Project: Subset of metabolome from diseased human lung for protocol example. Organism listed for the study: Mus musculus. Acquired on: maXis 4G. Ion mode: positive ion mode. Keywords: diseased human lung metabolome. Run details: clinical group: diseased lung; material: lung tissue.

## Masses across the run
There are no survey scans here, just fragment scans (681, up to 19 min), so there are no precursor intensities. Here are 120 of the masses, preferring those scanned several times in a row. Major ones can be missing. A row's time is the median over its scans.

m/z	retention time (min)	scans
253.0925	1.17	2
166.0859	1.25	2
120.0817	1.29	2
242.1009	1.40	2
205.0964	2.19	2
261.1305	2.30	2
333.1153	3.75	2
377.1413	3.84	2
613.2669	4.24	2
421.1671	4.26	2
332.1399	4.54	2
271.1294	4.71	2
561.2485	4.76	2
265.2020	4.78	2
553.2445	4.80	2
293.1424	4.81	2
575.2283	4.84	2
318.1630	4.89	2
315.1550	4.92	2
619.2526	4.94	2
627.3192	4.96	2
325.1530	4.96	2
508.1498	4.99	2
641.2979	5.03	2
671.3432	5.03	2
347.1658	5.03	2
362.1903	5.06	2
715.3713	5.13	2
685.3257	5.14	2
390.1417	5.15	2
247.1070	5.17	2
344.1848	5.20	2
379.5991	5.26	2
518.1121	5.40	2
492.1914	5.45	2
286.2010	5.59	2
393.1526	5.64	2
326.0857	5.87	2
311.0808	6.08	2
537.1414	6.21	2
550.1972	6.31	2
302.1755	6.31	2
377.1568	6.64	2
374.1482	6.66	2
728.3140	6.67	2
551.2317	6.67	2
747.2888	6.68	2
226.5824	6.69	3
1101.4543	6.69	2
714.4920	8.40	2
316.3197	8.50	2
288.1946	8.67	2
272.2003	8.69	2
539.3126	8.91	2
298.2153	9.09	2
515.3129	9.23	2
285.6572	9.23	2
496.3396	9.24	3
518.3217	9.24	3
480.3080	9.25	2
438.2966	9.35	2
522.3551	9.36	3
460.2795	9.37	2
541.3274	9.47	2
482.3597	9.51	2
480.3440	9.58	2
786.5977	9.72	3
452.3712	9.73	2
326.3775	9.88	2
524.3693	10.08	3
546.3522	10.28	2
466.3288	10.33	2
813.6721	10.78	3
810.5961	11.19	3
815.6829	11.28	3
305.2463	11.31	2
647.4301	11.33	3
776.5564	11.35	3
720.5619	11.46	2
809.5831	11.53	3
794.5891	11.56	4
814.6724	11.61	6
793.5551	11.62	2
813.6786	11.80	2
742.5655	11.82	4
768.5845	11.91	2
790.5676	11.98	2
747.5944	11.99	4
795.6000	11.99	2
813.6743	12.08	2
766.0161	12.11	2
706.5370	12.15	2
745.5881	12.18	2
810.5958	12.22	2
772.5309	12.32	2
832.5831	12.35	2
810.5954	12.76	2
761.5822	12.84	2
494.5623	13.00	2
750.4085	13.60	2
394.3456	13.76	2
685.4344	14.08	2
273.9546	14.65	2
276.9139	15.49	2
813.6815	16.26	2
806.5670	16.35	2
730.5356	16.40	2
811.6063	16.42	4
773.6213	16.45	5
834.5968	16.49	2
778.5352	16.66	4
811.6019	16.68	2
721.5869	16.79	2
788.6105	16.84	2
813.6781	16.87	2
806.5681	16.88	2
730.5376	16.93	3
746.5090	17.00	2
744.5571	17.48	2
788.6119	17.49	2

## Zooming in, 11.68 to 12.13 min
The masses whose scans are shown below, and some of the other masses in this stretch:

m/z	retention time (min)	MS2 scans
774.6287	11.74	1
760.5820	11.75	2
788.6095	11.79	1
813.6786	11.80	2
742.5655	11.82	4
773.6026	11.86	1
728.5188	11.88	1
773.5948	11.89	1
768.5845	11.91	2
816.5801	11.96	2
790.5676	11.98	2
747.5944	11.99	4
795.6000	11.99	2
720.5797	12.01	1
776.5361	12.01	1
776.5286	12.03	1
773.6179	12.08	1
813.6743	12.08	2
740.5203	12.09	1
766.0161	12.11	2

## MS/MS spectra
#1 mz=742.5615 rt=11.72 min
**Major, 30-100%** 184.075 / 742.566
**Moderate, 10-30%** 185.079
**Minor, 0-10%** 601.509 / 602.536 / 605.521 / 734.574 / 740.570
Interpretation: Tentative formulas, best first: C45H76NO7+, score 0.08. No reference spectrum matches.

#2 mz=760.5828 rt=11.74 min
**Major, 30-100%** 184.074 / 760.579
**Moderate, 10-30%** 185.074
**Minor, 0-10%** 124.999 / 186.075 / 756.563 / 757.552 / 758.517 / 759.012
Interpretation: Level 3: PC 34:1 | C42H82NO8P | [M+H]+.

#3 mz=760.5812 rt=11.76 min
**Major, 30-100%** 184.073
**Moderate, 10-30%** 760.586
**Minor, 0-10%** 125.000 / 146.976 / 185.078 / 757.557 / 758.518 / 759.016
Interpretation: Ion C42H83NO8P+, likely [M+H]+ of C42H82NO8P; structure open. Confidence 0.96. Class: Glycerophospholipids.
Peaks: 760.586 C42H83NO8P+ (precursor) | 125.000 C2H6O4P+

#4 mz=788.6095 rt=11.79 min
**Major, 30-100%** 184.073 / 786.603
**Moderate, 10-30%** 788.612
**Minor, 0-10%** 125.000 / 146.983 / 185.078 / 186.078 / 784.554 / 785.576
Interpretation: Ion C44H87NO8P+, likely [M+H]+ of C44H86NO8P; structure open. Confidence 0.94. Class: Glycerophospholipids.
Peaks: 788.612 C44H87NO8P+ (precursor) | 125.000 C2H6O4P+

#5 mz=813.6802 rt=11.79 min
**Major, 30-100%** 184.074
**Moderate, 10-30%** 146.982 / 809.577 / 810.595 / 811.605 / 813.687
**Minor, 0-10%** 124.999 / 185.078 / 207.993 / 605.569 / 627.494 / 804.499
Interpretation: Ion C47H94N2O6P+, likely [M+H]+ of C47H93N2O6P; structure open. Confidence 0.93. Class: Sphingolipids.

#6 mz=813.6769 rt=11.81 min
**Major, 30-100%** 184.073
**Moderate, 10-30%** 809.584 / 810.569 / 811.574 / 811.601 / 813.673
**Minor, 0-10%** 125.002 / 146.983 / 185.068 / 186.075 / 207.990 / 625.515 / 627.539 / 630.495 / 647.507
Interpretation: Ion C47H94N2O6P+, likely [M+H]+ of C47H93N2O6P; structure open. Confidence 0.89.
Peaks: 185.068 C4H14N2O4P+ | 146.983 C4H4O4P+

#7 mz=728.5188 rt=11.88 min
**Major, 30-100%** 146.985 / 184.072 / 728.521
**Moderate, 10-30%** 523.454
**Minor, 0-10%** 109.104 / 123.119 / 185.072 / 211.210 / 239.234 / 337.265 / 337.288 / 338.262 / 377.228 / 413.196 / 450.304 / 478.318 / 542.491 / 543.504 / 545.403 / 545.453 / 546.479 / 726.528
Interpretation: Tentative composition C38H76NNaO8P+. Confidence 0.56. Class: Glycerophospholipids.
Peaks: 728.521 C38H76NNaO8P+ (precursor) | 239.234 C16H31O+ | 146.985 C4H4O4P+ | 123.119 C9H15+

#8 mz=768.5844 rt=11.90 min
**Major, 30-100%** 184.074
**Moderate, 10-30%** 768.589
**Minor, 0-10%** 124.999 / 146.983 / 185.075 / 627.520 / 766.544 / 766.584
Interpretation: The ion is C44H83NO7P+. Confidence 0.96.

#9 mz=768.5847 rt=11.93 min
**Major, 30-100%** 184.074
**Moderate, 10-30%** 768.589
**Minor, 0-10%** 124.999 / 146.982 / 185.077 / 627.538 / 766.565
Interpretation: The ion is C44H83NO7P+. Confidence 0.96.
Peaks: 768.589 C44H83NO7P+ (precursor) | 124.999 C2H6O4P+

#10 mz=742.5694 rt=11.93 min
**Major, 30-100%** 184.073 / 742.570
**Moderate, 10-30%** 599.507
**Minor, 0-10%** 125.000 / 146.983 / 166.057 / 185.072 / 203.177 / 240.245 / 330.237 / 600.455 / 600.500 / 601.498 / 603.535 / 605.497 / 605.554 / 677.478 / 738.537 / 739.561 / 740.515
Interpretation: Ion C42H81NO7P+, likely [M+H]+ of C42H80NO7P; structure open. Confidence 0.95. Class: Glycerophospholipids.
Peaks: 742.570 C42H81NO7P+ (precursor) | 599.507 C39H67O4+ | 203.177 C15H23+ | 125.000 C2H6O4P+

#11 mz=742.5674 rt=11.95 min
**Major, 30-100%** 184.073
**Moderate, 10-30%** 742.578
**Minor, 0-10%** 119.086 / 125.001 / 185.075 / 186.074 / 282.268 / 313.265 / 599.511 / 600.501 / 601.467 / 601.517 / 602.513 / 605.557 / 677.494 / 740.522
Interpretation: Ion C42H81NO7P+, likely [M+H]+ of C42H80NO7P; structure open. Confidence 0.96. Class: Glycerophospholipids.

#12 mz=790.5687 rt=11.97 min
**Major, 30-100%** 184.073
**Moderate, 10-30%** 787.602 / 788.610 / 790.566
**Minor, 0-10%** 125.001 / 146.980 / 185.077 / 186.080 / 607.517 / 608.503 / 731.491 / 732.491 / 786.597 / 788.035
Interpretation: Tentative composition C44H82NNaO7P+. Confidence 0.74.

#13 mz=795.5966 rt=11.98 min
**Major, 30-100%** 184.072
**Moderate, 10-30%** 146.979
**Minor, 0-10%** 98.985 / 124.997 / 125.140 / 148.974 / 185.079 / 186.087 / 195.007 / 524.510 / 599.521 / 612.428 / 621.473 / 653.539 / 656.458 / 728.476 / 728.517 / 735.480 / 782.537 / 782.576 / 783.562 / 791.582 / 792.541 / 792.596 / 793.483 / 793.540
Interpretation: Tentative composition C45H84N2O7P+. Confidence 0.56.
Peaks: 186.087 C5H17NO4P+ | 185.079 C9H13O4+ | 124.997 C4HN2O3+ | 98.985 H4O4P+

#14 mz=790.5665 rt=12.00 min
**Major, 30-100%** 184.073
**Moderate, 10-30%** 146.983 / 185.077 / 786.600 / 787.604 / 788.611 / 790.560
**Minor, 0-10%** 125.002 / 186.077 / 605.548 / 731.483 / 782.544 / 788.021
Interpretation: Ion C46H81NO7P+, likely [M+H]+ of C46H80NO7P; structure open. Confidence 0.86.
Peaks: 146.983 C4H4O4P+

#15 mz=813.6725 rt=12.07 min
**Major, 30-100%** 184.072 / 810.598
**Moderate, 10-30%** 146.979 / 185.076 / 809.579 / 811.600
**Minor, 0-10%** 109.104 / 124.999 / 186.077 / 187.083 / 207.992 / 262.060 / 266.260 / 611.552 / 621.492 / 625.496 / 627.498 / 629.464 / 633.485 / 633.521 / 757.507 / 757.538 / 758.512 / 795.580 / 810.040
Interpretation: Ion C47H94N2O6P+, likely [M+H]+ of C47H93N2O6P; structure open. Confidence 0.91.

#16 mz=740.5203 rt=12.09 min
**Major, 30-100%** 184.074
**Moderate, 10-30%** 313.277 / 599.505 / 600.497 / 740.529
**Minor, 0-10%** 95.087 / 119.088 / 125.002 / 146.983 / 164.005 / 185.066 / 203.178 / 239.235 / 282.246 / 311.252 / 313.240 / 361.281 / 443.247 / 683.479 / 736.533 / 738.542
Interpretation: The ion is C41H75NO8P+. Confidence 1.00. Class: Glycerophospholipids.
Peaks: 740.529 C41H75NO8P+ (precursor) | 599.505 C39H67O4+ | 239.235 C16H31O+ | 203.178 C15H23+ | 146.983 C4H4O4P+ | 95.087 C7H11+

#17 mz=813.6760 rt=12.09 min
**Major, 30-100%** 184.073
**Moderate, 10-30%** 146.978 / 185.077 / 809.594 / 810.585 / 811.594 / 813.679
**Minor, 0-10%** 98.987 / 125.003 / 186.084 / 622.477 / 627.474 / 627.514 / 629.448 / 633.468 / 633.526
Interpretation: Ion C47H94N2O6P+, likely [M+H]+ of C47H93N2O6P; structure open. Confidence 0.89.
Peaks: 813.679 C47H94N2O6P+ (precursor) | 627.514 C37H72O5P+

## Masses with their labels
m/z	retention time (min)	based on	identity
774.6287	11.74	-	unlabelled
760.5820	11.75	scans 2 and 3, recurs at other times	PC 34:1, C42H82NO8P [M+H]+ (perhaps background, or a peak's tail)
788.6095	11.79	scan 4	probably C44H86NO8P [M+H]+
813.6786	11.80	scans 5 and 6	probably C47H93N2O6P [M+H]+
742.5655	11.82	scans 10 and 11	probably C42H80NO7P [M+H]+
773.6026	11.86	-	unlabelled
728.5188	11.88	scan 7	tentatively C38H76NNaO8P+
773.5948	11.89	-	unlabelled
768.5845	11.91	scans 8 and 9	C44H83NO7P+
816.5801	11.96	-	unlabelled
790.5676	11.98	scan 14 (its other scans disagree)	probably C46H80NO7P [M+H]+
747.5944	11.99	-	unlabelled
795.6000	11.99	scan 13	tentatively C45H84N2O7P+
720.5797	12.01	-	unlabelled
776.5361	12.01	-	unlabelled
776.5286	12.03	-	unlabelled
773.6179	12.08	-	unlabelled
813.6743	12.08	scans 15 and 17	probably C47H93N2O6P [M+H]+
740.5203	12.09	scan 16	C41H75NO8P+
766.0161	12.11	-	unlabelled